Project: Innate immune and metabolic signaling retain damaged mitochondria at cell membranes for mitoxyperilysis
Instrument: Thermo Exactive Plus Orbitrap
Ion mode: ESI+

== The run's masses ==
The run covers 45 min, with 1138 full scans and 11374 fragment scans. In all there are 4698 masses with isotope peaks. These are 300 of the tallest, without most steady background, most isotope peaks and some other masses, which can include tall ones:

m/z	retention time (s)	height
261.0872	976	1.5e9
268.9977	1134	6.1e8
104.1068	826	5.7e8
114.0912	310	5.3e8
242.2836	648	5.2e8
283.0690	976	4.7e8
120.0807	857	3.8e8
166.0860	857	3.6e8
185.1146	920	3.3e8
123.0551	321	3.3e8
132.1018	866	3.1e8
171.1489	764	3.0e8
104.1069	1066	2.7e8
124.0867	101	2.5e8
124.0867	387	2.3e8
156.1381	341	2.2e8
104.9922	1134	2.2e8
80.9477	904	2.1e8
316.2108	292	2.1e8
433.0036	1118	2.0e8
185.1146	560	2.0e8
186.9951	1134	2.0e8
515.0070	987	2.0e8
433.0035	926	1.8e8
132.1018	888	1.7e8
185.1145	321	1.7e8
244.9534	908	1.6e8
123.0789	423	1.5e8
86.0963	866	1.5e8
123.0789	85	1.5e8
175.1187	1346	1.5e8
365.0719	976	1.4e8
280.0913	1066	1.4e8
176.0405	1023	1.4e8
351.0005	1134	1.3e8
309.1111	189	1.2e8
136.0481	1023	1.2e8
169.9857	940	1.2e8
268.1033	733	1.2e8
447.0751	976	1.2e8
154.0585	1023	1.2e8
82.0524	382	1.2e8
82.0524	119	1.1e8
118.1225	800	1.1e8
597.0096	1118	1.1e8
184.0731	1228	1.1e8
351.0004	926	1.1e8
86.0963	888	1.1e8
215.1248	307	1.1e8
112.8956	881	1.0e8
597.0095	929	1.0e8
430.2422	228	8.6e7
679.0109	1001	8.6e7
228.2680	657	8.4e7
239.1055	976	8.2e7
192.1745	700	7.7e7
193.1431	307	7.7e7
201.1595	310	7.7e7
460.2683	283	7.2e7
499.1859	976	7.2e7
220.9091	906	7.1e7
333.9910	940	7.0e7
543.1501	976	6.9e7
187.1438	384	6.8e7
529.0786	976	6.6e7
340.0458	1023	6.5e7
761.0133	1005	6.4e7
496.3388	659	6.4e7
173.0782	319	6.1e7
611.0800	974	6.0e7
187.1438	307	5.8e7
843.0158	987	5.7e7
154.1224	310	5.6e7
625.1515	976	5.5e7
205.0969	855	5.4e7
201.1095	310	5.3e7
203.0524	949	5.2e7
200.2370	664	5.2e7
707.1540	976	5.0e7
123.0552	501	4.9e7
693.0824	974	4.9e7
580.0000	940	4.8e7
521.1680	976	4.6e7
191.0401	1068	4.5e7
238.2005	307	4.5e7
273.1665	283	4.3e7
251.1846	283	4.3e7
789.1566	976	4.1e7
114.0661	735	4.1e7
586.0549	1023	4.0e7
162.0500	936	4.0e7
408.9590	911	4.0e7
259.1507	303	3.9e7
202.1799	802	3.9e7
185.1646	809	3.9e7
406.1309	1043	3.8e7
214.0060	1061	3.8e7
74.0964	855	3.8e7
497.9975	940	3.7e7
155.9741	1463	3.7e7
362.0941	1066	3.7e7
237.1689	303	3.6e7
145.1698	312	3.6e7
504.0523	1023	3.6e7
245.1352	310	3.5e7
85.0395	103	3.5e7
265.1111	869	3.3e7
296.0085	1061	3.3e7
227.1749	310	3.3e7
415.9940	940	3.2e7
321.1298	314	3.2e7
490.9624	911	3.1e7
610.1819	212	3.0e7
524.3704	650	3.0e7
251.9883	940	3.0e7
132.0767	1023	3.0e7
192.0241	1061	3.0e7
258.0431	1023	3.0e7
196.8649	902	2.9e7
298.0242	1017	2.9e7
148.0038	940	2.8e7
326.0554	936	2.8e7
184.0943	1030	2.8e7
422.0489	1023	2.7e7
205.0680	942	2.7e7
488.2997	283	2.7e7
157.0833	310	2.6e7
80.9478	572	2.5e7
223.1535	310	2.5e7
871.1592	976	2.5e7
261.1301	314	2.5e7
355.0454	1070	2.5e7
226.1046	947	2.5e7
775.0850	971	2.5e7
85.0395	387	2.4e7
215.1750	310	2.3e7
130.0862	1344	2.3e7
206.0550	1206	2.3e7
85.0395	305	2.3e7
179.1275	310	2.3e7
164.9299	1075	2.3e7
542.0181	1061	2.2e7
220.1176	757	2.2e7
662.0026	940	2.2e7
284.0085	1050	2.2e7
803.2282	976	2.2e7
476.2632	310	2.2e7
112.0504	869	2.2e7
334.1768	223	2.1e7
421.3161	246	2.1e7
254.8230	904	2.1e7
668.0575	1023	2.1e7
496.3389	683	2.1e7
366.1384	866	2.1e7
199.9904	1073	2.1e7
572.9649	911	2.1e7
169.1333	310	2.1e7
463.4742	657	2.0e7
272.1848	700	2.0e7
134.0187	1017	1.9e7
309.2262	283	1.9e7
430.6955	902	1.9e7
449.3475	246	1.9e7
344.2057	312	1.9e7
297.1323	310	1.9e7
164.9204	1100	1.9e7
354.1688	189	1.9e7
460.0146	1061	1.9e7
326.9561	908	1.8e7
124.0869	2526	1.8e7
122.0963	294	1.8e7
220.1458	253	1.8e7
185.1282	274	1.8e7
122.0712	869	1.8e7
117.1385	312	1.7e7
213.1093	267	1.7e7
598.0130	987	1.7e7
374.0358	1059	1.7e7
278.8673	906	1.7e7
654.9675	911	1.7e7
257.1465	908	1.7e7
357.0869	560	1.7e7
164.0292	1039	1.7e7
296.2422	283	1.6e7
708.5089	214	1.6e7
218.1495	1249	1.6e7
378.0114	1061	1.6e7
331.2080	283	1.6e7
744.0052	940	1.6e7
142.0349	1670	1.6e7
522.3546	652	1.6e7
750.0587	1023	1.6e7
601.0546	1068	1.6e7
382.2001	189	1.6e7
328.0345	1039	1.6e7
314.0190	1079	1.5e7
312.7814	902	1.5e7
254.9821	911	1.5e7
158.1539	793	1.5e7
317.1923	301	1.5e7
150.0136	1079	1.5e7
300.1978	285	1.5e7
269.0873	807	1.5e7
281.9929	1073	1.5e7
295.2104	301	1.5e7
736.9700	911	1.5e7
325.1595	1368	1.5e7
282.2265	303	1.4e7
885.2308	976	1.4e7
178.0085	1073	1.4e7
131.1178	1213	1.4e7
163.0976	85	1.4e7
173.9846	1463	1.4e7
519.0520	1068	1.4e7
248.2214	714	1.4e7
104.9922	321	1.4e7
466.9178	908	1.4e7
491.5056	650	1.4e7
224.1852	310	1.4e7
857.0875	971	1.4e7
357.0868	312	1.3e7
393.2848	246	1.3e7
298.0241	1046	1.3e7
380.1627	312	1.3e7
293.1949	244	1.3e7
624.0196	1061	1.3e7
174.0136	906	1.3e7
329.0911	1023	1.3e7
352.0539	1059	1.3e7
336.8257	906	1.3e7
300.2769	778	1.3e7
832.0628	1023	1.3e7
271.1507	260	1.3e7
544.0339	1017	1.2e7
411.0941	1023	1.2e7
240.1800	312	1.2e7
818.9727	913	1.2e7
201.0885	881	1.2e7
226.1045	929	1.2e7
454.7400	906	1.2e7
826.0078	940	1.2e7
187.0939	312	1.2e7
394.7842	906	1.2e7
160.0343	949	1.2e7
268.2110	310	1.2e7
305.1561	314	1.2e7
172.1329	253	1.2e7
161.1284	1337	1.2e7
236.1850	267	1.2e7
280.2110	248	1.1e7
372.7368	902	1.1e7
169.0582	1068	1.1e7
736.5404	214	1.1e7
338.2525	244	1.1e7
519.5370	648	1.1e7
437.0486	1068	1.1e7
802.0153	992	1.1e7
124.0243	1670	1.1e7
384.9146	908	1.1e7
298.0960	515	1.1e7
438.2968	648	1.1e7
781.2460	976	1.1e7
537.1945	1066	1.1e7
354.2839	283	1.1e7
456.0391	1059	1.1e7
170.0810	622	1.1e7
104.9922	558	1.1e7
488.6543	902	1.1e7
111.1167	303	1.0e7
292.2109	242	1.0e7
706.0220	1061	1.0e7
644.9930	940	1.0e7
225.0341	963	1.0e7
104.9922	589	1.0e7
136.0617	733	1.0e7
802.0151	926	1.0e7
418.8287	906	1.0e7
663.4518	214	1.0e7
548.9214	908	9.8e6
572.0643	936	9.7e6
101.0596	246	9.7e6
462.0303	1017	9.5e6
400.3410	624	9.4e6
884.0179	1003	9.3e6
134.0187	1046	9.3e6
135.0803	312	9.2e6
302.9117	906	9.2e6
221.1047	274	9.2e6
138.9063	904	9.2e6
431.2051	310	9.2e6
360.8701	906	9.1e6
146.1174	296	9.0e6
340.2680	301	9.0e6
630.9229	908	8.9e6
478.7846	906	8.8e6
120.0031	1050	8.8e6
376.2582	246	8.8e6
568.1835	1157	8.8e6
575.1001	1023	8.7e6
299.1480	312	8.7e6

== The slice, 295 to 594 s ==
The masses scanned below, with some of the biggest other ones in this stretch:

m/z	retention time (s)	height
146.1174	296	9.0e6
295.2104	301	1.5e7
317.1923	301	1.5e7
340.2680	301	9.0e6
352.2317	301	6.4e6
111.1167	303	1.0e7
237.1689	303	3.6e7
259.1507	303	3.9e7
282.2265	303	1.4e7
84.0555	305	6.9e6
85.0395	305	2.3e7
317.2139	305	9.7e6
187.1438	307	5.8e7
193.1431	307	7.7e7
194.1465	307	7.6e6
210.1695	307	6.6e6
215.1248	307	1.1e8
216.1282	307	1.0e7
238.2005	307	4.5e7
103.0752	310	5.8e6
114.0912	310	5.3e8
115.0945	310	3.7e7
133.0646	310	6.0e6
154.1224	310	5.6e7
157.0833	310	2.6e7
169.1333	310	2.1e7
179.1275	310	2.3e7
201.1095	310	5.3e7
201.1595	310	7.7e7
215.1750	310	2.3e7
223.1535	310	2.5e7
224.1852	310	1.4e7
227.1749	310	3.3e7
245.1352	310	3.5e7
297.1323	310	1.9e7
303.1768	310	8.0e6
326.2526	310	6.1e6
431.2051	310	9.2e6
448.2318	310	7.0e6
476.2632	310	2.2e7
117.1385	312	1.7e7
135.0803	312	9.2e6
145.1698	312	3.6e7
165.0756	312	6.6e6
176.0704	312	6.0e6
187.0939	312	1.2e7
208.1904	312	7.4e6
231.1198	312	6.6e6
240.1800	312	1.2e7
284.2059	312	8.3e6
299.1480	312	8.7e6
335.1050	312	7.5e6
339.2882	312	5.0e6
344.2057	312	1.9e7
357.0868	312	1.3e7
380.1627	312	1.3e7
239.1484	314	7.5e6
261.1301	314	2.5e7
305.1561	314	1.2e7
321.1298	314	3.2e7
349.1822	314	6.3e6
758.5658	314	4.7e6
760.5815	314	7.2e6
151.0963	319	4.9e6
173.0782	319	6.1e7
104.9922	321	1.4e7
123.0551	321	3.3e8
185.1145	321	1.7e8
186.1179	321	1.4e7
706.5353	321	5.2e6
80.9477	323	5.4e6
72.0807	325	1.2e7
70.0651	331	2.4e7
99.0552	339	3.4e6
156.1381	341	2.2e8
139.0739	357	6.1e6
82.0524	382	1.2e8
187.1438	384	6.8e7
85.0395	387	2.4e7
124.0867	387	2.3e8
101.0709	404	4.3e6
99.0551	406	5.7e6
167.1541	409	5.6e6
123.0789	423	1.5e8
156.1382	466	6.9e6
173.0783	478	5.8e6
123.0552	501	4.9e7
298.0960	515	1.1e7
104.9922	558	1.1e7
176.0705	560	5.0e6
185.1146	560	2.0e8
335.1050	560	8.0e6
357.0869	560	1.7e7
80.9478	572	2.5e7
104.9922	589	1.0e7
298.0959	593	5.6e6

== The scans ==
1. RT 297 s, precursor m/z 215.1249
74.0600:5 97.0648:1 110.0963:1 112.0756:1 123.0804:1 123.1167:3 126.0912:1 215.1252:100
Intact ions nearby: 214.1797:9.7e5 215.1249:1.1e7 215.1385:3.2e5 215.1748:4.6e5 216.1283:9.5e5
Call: Tentative composition C9H20NaO4+. Another ion of the same compound would help confirm this.

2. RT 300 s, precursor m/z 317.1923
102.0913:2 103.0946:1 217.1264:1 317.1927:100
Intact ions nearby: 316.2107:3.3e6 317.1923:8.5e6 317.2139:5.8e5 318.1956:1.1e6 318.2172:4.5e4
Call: Composition C14H30NaO6+; not identified further. Another ion of the same compound would help confirm this.

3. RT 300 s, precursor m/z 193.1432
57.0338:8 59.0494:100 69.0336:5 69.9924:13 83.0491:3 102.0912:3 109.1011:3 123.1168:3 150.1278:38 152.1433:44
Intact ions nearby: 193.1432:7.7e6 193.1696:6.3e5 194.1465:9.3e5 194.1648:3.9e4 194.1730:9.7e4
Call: Appears at about the same time as scan 1, and together they fit one molecule, C9H20O4, as [M+Na]+ there and [M+H]+ here. The ion is then C9H21O4+.
Candidates for C9H20O4 [M+H]+, with the chance of each:
- 2-[2-(2-hydroxypropoxy)propoxy]propan-1-ol, CC(O)COC(C)COC(C)CO 0.12
- 3-[3-(3-hydroxypropoxy)propoxy]propan-1-ol, OCCCOCCCOCCCO 0.05
- none of these 0.83
Peak formulas, by exact mass:
- m/z 69.0336 C4H5O+
- m/z 59.0494 C3H7O+
- m/z 57.0338 C3H5O+

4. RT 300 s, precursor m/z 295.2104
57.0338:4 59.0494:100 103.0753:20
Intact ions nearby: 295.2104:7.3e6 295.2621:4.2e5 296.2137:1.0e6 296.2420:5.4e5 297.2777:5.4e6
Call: C14H31O6+; most likely C14H30O6 as [M+H]+. No structure assigned. Likely class: Organooxygen compounds.
Candidates for C14H30O6 [M+H]+, with the chance of each:
- COCCOCCCOCCCOCCOCCOC (in silico) 0.08
- CC(O)COCC(C)OCCOC(C)COCC(C)O 0.06
- CC(O)COC(C)COCCOCC(C)OCC(C)O 0.05
- OCCCOCCCOCCCOCCOCCCO (in silico) 0.03
- none of these 0.78
Peak formulas, by exact mass:
- m/z 103.0753 C5H11O2+
- m/z 59.0494 C3H7O+

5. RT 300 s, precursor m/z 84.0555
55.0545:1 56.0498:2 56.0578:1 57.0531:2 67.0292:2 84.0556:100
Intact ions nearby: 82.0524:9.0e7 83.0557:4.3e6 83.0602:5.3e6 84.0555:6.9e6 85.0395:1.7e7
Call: C3H6N3+; most likely C3H5N3 as [M+H]+. No structure assigned.

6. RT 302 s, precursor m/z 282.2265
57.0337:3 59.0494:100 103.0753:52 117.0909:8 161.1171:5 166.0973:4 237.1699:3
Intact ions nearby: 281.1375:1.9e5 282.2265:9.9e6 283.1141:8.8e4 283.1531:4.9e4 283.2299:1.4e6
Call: C13H32NO5+; most likely C13H28O5 as [M+NH4]+. No structure assigned. Likely class: Organooxygen compounds.
Peak formulas, by exact mass:
- m/z 117.0909 C6H13O2+
- m/z 103.0753 C5H11O2+
- m/z 59.0494 C3H7O+

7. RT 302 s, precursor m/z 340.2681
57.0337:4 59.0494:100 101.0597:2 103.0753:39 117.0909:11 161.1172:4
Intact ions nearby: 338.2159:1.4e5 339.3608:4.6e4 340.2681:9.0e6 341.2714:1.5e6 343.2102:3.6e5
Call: C16H38NO6+; most likely C16H34O6 as [M+NH4]+. No structure assigned. Likely class: Organooxygen compounds.
Peak formulas, by exact mass:
- m/z 161.1172 C8H17O3+
- m/z 117.0909 C6H13O2+
- m/z 103.0753 C5H11O2+
- m/z 59.0494 C3H7O+
- m/z 57.0337 C3H5O+

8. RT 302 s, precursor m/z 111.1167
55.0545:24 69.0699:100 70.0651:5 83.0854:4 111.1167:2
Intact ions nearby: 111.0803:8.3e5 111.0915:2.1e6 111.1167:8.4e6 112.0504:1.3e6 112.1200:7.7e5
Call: Composition C8H15+; not identified further. May be an in-source fragment.
Peak formulas, by exact mass:
- m/z 111.1167 precursor
- m/z 69.0699 C5H9+ loss of C3H6
- m/z 55.0545 C4H7+ loss of C4H8

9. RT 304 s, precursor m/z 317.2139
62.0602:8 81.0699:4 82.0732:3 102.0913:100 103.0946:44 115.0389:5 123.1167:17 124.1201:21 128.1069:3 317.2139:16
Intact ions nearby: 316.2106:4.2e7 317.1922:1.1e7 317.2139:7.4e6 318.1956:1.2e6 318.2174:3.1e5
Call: Tentative composition C16H30NO5+. The selected precursor is its M+1 isotope peak. The spectrum may be mixed.

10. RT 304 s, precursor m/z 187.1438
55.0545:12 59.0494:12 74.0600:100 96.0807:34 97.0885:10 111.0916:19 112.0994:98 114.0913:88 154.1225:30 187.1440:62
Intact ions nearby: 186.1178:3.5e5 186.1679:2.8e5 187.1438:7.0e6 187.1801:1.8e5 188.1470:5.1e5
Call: C9H19N2O2+; most likely C9H18N2O2 as [M+H]+. No structure assigned.
Candidates for C9H18N2O2 [M+H]+, with the chance of each:
- CC1(C)CC(=NO)CC(C)(C)N1O 0.25
- 5-ethyl-3-hydroxy-2,2,4,4-tetramethyl-1-oxidoimidazol-1-ium, CCC1=[N+]([O-])C(C)(C)N(O)C1(C)C 0.11
- 3-hydroxy-2,2,4,4,6-pentamethyl-1-oxido-5H-pyrimidin-1-ium, CC1=[N+]([O-])C(C)(C)N(O)C(C)(C)C1 0.07
- CC1=[N+]([O-])C(C)C(C)N(O)C1(C)C 0.05
- none of these 0.52
Peak formulas, by exact mass:
- m/z 187.1440 precursor
- m/z 114.0913 C6H12NO+ loss of C3H7NO
- m/z 111.0916 C6H11N2+ loss of C3H8O2
- m/z 96.0807 C6H10N+ loss of C3H9NO2
- m/z 74.0600 C3H8NO+
- m/z 59.0494 C3H7O+
- m/z 55.0545 C4H7+

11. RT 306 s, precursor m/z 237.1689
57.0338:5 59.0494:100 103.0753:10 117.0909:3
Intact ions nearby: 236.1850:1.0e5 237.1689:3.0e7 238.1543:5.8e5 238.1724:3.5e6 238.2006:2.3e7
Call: C11H25O5+; most likely C11H24O5 as [M+H]+. No structure assigned. Likely class: Organooxygen compounds.
Peak formulas, by exact mass:
- m/z 103.0753 C5H11O2+
- m/z 59.0494 C3H7O+
- m/z 57.0338 C3H5O+

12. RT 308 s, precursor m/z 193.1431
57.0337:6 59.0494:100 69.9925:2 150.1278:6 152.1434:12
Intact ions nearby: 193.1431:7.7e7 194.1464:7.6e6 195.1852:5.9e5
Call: Comes out with scan 1, and the two masses fit one molecule, C9H20O4, as [M+Na]+ there and [M+H]+ here. That would make the ion C9H21O4+.
Candidates for C9H20O4 [M+H]+, with the chance of each:
- 2-[2-(2-hydroxypropoxy)propoxy]propan-1-ol, CC(O)COC(C)COC(C)CO 0.12
- 3-[3-(3-hydroxypropoxy)propoxy]propan-1-ol, OCCCOCCCOCCCO 0.05
- none of these 0.83
Peak formulas, by exact mass:
- m/z 59.0494 C3H7O+
- m/z 57.0337 C3H5O+

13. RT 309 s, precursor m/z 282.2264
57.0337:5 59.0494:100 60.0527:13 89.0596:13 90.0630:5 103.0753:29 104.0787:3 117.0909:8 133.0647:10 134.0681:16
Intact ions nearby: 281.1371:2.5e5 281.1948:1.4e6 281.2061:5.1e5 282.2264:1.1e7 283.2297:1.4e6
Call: C13H32NO5+; most likely C13H28O5 as [M+NH4]+. No structure assigned.
Peak formulas, by exact mass:
- m/z 117.0909 C6H13O2+
- m/z 103.0753 C5H11O2+
- m/z 89.0596 C4H9O2+
- m/z 59.0494 C3H7O+
- m/z 57.0337 C3H5O+

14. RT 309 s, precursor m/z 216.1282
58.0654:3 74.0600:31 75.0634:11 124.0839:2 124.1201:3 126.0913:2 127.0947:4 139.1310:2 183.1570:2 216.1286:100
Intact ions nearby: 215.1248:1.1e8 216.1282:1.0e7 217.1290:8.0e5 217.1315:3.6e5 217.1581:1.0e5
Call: By mass alone: 58.0654 C3H8N+.

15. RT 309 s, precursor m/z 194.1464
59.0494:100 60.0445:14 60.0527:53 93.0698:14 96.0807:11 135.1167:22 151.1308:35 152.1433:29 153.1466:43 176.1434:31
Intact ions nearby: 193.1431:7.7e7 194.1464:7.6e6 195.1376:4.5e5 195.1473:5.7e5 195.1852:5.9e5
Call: Tentative composition C9H21O4+. The selected precursor is its M+1 isotope peak.

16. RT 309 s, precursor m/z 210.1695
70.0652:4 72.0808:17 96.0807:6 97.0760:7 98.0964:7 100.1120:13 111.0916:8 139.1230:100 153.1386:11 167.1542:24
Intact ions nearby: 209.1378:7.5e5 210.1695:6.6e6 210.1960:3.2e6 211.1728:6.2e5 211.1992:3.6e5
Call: This mass peaks at the same time as that of scan 1, and together they fit one molecule, C9H20O4, as [M+Na]+ there and [M+NH4]+ here. That would make the ion C9H24NO4+.

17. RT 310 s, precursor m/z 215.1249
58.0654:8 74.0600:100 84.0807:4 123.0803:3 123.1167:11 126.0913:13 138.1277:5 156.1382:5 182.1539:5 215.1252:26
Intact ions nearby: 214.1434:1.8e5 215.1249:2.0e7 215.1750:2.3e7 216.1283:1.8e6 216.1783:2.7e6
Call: Appears at about the same time as scan 3, and together they fit one molecule, C9H20O4, as [M+H]+ there and [M+Na]+ here. That would make the ion C9H20NaO4+.

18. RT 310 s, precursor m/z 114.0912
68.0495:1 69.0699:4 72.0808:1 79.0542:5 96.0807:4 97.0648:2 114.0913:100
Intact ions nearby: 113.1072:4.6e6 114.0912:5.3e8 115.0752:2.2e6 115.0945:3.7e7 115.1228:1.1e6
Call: Composition C6H12NO+; not identified further.
Peak formulas, by exact mass:
- m/z 114.0913 precursor
- m/z 97.0648 C6H9O+ loss of NH3
- m/z 96.0807 C6H10N+ loss of H2O
- m/z 79.0542 C6H7+ loss of H2O + NH3
- m/z 72.0808 C4H10N+ loss of C2H2O
- m/z 69.0699 C5H9+ loss of CH3NO
- m/z 68.0495 C4H6N+ loss of C2H6O

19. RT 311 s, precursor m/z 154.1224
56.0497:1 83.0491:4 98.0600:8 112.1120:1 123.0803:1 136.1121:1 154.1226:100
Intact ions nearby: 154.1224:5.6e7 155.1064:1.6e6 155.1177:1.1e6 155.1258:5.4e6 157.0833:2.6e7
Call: Composition C9H16NO+; not identified further.
Peak formulas, by exact mass:
- m/z 154.1226 precursor
- m/z 136.1121 C9H14N+ loss of H2O
- m/z 123.0803 C8H11O+ loss of CH5N
- m/z 112.1120 C7H14N+ loss of C2H2O
- m/z 98.0600 C5H8NO+ loss of C4H8
- m/z 83.0491 C5H7O+ loss of C4H9N
- m/z 56.0497 C3H6N+ loss of C6H10O

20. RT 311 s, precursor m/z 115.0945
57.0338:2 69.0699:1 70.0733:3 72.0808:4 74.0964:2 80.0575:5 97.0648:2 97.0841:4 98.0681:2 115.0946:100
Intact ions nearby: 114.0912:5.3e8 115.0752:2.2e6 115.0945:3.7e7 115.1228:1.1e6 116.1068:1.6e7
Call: Composition C6H12NO+; not identified further. The selected precursor is its M+1 isotope peak.

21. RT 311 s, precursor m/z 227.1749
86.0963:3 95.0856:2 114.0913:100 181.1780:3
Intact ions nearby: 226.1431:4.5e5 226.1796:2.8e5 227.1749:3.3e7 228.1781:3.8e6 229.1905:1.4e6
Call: Composition C12H23N2O2+; not identified further.
Peak formulas, by exact mass:
- m/z 114.0913 C6H12NO+

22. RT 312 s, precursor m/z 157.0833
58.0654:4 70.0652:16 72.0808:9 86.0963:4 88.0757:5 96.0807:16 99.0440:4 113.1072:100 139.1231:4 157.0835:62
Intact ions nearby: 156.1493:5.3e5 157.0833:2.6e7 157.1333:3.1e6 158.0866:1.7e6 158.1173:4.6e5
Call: Not annotated.

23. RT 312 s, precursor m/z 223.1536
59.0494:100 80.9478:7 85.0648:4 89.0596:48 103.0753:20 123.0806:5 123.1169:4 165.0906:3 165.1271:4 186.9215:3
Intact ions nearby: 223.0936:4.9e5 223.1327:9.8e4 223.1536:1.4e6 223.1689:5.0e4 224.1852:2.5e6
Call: Tentatively Tetraglyme, COCCOCCOCCOCCOC or a related isomer (C10H22O5, [M+H]+). Likely class: Organooxygen compounds.
Candidates for C10H22O5 [M+H]+, with the chance of each:
- Tetraglyme, COCCOCCOCCOCCOC 0.38
- CC(O)COC(C)COCCOCCO (in silico) 0.04
- none of these 0.58
Peak formulas, by exact mass:
- m/z 123.0806 C8H11O+
- m/z 103.0753 C5H11O2+
- m/z 89.0596 C4H9O2+
- m/z 85.0648 C5H9O+
- m/z 59.0494 C3H7O+

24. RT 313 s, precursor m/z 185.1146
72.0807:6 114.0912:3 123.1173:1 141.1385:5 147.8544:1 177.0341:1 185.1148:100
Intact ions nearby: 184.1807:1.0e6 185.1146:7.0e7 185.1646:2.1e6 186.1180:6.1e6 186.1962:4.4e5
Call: By mass alone: 114.0912 C6H12NO+.

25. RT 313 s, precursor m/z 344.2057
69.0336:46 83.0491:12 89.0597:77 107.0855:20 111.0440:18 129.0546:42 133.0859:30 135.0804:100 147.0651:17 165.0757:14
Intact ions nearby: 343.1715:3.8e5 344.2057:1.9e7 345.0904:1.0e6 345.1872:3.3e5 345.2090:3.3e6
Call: Tentative composition C17H30NO6+.
Peak formulas, by exact mass:
- m/z 165.0757 C6H13O5+
- m/z 147.0651 C6H11O4+
- m/z 135.0804 C9H11O+
- m/z 133.0859 C6H13O3+
- m/z 129.0546 C6H9O3+
- m/z 111.0440 C6H7O2+
- m/z 107.0855 C8H11+
- m/z 89.0597 C4H9O2+
- m/z 83.0491 C5H7O+
- m/z 69.0336 C4H5O+

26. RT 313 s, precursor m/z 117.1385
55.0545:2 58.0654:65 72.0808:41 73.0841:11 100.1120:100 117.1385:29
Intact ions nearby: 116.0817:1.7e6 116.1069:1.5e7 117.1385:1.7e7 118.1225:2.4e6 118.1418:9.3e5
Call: C6H17N2+; most likely C6H16N2 as [M+H]+. No structure assigned. Likely class: Organonitrogen compounds.
Peak formulas, by exact mass:
- m/z 117.1385 precursor
- m/z 100.1120 C6H14N+ loss of NH3
- m/z 72.0808 C4H10N+ loss of C2H7N
- m/z 58.0654 C3H8N+ loss of C3H9N

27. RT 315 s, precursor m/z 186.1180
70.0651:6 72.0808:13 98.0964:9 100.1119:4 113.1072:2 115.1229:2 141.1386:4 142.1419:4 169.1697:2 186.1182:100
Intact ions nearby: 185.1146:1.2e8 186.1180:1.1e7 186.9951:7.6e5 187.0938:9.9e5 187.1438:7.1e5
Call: By mass alone: 141.1386 C8H17N2+, 115.1229 C6H15N2+, 113.1072 C6H13N2+.

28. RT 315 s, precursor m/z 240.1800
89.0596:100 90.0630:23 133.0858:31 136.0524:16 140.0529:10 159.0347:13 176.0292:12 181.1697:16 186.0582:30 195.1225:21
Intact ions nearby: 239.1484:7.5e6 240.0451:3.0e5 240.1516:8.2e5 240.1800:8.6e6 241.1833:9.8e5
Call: Appears at about the same time as scan 23, and the two masses fit one molecule, C10H22O5, as [M+H]+ there and [M+NH4]+ here. The ion is then C10H26NO5+.

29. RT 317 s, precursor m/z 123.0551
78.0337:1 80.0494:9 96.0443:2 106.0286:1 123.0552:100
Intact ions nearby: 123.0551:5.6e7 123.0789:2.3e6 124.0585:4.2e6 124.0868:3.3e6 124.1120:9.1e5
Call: Likely Nicotinamide, NC(=O)c1cccnc1 (C6H6N2O, [M+H]+). Likely class: Pyridines and derivatives.
Candidates for C6H6N2O [M+H]+, with the chance of each:
- Nicotinamide, NC(=O)c1cccnc1 0.76
- none of these 0.24
Peak formulas, by exact mass:
- m/z 123.0552 precursor
- m/z 106.0286 C6H4NO+ loss of NH3
- m/z 96.0443 C5H6NO+ loss of HCN
- m/z 80.0494 C5H6N+ loss of HNCO
- m/z 78.0337 C5H4N+ loss of CH3NO

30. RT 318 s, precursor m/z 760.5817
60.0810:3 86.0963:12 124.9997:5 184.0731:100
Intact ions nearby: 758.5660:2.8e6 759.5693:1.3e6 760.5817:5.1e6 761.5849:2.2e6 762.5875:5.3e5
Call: PC 34:1, C42H82NO8P, [M+H]+; phosphatidylcholine by its class-specific fragments.
Peak formulas, by exact mass:
- m/z 184.0731 C5H15NO4P+
- m/z 124.9997 C2H6O4P+
- m/z 86.0963 C5H12N+

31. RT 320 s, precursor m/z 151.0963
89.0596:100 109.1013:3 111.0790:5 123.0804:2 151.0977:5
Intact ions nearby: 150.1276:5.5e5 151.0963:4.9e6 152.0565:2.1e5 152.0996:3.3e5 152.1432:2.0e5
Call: Likely Triethylene glycol, OCCOCCOCCO (C6H14O4, [M+H]+). Likely class: Organooxygen compounds.
Candidates for C6H14O4 [M+H]+, with the chance of each:
- Triethylene glycol, OCCOCCOCCO 0.80
- none of these 0.20
Peak formulas, by exact mass:
- m/z 151.0977 precursor
- m/z 89.0596 C4H9O2+ (*CCOCCO)

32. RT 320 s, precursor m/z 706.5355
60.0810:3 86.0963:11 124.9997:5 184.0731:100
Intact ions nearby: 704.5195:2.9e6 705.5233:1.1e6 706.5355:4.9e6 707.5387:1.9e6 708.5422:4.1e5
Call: Level 3: PC 30:0 | C38H76NO8P | [M+H]+. Sum composition; the individual chains are not resolved.
Peak formulas, by exact mass:
- m/z 184.0731 C5H15NO4P+
- m/z 124.9997 C2H6O4P+
- m/z 86.0963 C5H12N+

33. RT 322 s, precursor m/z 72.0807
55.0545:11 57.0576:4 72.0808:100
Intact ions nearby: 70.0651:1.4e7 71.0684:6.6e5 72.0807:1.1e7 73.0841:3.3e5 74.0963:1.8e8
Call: Composition C4H10N+; not identified further. May be an in-source fragment.
Peak formulas, by exact mass:
- m/z 72.0808 precursor
- m/z 55.0545 C4H7+ loss of NH3

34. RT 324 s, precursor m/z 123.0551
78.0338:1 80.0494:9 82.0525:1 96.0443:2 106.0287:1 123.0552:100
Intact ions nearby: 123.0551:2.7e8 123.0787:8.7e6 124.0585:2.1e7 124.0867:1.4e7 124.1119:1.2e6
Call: Composition C6H7N2O+; not identified further. Likely class: Pyridines and derivatives.
Peak formulas, by exact mass:
- m/z 123.0552 precursor
- m/z 106.0287 C6H4NO+ loss of NH3
- m/z 96.0443 C5H6NO+ loss of HCN
- m/z 80.0494 C5H6N+ loss of HNCO
- m/z 78.0338 C5H4N+ loss of CH3NO

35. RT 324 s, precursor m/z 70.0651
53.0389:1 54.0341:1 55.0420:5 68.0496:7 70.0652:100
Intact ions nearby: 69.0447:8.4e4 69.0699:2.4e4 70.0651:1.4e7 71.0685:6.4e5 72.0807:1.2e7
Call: Composition C4H8N+; not identified further.

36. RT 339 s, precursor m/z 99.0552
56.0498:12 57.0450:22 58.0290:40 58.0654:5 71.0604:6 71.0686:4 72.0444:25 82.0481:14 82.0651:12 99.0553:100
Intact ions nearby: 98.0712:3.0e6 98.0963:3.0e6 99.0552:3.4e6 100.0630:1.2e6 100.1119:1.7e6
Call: Composition C4H7N2O+; not identified further.
Peak formulas, by exact mass:
- m/z 99.0553 precursor
- m/z 72.0444 C3H6NO+ loss of HCN
- m/z 71.0604 C3H7N2+ loss of CO
- m/z 58.0290 C2H4NO+ loss of C2H3N
- m/z 57.0450 C2H5N2+ loss of C2H2O
- m/z 56.0498 C3H6N+ loss of HNCO

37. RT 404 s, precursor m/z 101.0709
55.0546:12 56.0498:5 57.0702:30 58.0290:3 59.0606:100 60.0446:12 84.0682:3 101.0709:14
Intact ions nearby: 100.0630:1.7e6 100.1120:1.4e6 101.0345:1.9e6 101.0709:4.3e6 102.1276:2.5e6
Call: C4H9N2O+; most likely C4H8N2O as [M+H]+. No structure assigned.
Peak formulas, by exact mass:
- m/z 101.0709 precursor
- m/z 60.0446 C2H6NO+ loss of C2H3N
- m/z 59.0606 C2H7N2+ loss of C2H2O
- m/z 56.0498 C3H6N+ loss of CH3NO

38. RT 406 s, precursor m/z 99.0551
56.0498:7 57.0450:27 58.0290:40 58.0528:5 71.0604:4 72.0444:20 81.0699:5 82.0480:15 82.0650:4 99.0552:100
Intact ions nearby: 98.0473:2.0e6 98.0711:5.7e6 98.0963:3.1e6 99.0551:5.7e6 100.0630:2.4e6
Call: Composition C4H7N2O+; not identified further.
Peak formulas, by exact mass:
- m/z 99.0552 precursor
- m/z 72.0444 C3H6NO+ loss of HCN
- m/z 71.0604 C3H7N2+ loss of CO
- m/z 58.0290 C2H4NO+ loss of C2H3N
- m/z 57.0450 C2H5N2+ loss of C2H2O
- m/z 56.0498 C3H6N+ loss of HNCO

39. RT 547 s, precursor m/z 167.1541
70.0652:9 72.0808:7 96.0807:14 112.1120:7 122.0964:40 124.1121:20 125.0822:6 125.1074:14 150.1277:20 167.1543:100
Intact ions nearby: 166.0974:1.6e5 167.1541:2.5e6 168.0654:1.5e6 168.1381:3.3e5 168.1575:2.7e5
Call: Composition C10H19N2+; not identified further. Likely class: Organonitrogen compounds.
Peak formulas, by exact mass:
- m/z 167.1543 precursor
- m/z 150.1277 C10H16N+ loss of NH3
- m/z 125.1074 C7H13N2+ loss of C3H6
- m/z 124.1121 C8H14N+ loss of C2H5N
- m/z 122.0964 C8H12N+ loss of C2H7N
- m/z 112.1120 C7H14N+ loss of C3H5N
- m/z 96.0807 C6H10N+ loss of C4H9N
- m/z 72.0808 C4H10N+ loss of C6H9N
- m/z 70.0652 C4H8N+ loss of C6H11N

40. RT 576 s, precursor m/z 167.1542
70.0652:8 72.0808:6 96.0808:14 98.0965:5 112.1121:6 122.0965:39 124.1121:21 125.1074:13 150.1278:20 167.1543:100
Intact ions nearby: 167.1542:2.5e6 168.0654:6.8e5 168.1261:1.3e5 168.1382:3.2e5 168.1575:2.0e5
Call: Composition C10H19N2+; not identified further. Likely class: Organonitrogen compounds.
Peak formulas, by exact mass:
- m/z 167.1543 precursor
- m/z 150.1278 C10H16N+ loss of NH3
- m/z 125.1074 C7H13N2+ loss of C3H6
- m/z 124.1121 C8H14N+ loss of C2H5N
- m/z 122.0965 C8H12N+ loss of C2H7N
- m/z 112.1121 C7H14N+ loss of C3H5N
- m/z 98.0965 C6H12N+ loss of C4H7N
- m/z 96.0808 C6H10N+ loss of C4H9N
- m/z 72.0808 C4H10N+ loss of C6H9N
- m/z 70.0652 C4H8N+ loss of C6H11N

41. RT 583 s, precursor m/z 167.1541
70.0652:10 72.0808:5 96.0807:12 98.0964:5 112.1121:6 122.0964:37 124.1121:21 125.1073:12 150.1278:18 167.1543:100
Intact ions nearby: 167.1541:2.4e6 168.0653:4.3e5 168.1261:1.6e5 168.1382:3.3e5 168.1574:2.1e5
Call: Composition C10H19N2+; not identified further. Likely class: Organonitrogen compounds.
Peak formulas, by exact mass:
- m/z 167.1543 precursor
- m/z 150.1278 C10H16N+ loss of NH3
- m/z 125.1073 C7H13N2+ loss of C3H6
- m/z 124.1121 C8H14N+ loss of C2H5N
- m/z 122.0964 C8H12N+ loss of C2H7N
- m/z 112.1121 C7H14N+ loss of C3H5N
- m/z 98.0964 C6H12N+ loss of C4H7N
- m/z 96.0807 C6H10N+ loss of C4H9N
- m/z 72.0808 C4H10N+ loss of C6H9N
- m/z 70.0652 C4H8N+ loss of C6H11N

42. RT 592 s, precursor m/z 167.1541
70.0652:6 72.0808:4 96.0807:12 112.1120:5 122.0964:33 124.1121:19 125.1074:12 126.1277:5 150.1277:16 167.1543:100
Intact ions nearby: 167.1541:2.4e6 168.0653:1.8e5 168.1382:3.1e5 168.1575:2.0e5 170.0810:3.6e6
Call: Composition C10H19N2+; not identified further. Likely class: Organonitrogen compounds.
Peak formulas, by exact mass:
- m/z 167.1543 precursor
- m/z 150.1277 C10H16N+ loss of NH3
- m/z 126.1277 C8H16N+ loss of C2H3N
- m/z 125.1074 C7H13N2+ loss of C3H6
- m/z 124.1121 C8H14N+ loss of C2H5N
- m/z 122.0964 C8H12N+ loss of C2H7N
- m/z 112.1120 C7H14N+ loss of C3H5N
- m/z 96.0807 C6H10N+ loss of C4H9N
- m/z 72.0808 C4H10N+ loss of C6H9N
- m/z 70.0652 C4H8N+ loss of C6H11N

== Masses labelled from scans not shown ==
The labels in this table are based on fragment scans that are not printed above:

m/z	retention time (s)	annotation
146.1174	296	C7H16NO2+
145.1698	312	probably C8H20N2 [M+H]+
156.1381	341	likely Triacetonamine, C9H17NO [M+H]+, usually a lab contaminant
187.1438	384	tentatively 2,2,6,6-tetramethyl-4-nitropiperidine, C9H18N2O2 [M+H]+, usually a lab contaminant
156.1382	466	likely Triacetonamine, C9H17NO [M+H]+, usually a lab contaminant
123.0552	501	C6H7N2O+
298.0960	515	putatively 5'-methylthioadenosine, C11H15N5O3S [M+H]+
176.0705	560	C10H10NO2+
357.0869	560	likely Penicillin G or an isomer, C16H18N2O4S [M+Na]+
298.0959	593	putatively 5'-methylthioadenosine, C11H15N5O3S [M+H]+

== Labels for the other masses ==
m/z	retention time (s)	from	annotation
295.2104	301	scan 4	probably C14H30O6 [M+H]+
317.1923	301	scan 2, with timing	probably [M+Na]+ of the molecule that gives 295.2104 (C14H30O6)
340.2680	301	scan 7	probably C16H34O6 [M+NH4]+
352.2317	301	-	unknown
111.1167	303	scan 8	C8H15+
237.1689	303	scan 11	probably C11H24O5 [M+H]+
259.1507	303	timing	probably [M+Na]+ of the molecule that gives 237.1689 (C11H24O5)
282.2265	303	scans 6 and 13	probably C13H28O5 [M+NH4]+
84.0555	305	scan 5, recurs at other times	probably C3H5N3 [M+H]+ (perhaps background, or a peak's tail)
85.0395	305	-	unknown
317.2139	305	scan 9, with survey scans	probably an isotope peak of 316.2106
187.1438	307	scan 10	probably C9H18N2O2 [M+H]+
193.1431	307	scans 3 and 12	probably C9H20O4 [M+H]+
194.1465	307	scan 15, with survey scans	probably an isotope peak of 193.1431
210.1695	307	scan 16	probably C9H24NO4+ (the spectrum may be mixed)
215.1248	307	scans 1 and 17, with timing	probably [M+Na]+ of the molecule that gives 193.1431 (C9H20O4)
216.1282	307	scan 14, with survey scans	probably an isotope peak of 215.1248
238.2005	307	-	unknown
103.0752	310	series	probably an ethoxylated polymer, in a series 44.026 Da apart in neutral mass
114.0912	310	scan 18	C6H12NO+
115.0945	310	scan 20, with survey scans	probably an isotope peak of 114.0912
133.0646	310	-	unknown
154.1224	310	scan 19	C9H16NO+
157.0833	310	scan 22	unknown
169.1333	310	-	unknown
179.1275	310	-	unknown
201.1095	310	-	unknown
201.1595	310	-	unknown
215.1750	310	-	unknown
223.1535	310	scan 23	tentatively Tetraglyme or an isomer, C10H22O5 [M+H]+, usually a lab contaminant
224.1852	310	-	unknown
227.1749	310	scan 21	C12H23N2O2+
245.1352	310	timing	probably [M+Na]+ of the molecule that gives 223.1535 (tentatively Tetraglyme or an isomer), usually a lab contaminant
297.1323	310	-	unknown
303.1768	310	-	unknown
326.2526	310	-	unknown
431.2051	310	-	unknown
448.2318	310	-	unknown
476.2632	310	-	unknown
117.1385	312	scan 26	probably C6H16N2 [M+H]+
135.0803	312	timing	probably an in-source fragment of the molecule that gives 344.2057 (tentatively C17H30NO6+)
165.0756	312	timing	probably an in-source fragment of the molecule that gives 344.2057 (tentatively C17H30NO6+)
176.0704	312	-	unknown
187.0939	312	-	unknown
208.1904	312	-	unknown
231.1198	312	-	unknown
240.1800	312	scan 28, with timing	probably [M+NH4]+ of the molecule that gives 223.1535 (tentatively Tetraglyme or an isomer), usually a lab contaminant
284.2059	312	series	probably an ethoxylated polymer, in a series 44.026 Da apart in neutral mass
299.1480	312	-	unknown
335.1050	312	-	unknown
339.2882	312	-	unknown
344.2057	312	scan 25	tentatively C17H30NO6+
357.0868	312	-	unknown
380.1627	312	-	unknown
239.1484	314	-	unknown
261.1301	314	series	probably an ethoxylated polymer, in a series 44.026 Da apart in neutral mass
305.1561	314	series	probably an ethoxylated polymer, in a series 44.026 Da apart in neutral mass
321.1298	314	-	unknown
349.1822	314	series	probably an ethoxylated polymer, in a series 44.026 Da apart in neutral mass
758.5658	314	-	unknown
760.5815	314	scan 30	PC 34:1, C42H82NO8P [M+H]+
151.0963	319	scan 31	likely Triethylene glycol, C6H14O4 [M+H]+, usually a lab contaminant
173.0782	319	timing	probably [M+Na]+ of the molecule that gives 151.0963 (likely Triethylene glycol), usually a lab contaminant
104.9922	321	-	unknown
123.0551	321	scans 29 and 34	likely Nicotinamide, C6H6N2O [M+H]+
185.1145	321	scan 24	unknown
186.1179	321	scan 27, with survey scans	probably an isotope peak of 185.1145
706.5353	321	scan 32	PC 30:0, C38H76NO8P [M+H]+
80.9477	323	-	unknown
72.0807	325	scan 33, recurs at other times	probably C4H10N+ (perhaps background, or a peak's tail)
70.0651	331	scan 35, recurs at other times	probably C4H8N+ (perhaps background, or a peak's tail)
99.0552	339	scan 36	C4H7N2O+
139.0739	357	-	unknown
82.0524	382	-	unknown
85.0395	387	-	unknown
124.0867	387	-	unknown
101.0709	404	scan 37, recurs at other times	probably C4H8N2O [M+H]+ (perhaps background, or a peak's tail)
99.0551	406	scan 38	C4H7N2O+
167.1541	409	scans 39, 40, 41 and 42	C10H19N2+
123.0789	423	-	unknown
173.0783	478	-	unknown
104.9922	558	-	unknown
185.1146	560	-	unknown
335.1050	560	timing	probably [M+H]+ of the molecule that gives 357.0869 (likely Penicillin G or an isomer)
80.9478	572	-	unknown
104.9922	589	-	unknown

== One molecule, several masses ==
- At 301 s, 2 masses probably come from one molecule, C14H30O6: 295.2104 [M+H]+ and 317.1923 [M+Na]+.
- At 303 s, 2 masses probably come from one molecule, C11H24O5: 237.1689 [M+H]+ and 259.1507 [M+Na]+.
- At 307 s, 2 masses probably come from one molecule, C9H20O4: 193.1431 [M+H]+ and 215.1248 [M+Na]+.
- At 310 s, 3 masses probably come from one molecule, tentatively Tetraglyme or an isomer (C10H22O5), usually a lab contaminant: 223.1535 [M+H]+, 245.1352 [M+Na]+ and 240.1800 [M+NH4]+.
- At 319 s, 2 masses probably come from one molecule, likely Triethylene glycol (C6H14O4), usually a lab contaminant: 151.0963 [M+H]+ and 173.0782 [M+Na]+.
- At 560 s, 2 masses probably come from one molecule, likely Penicillin G or an isomer (C16H18N2O4S): 357.0869 [M+Na]+ and 335.1050 [M+H]+.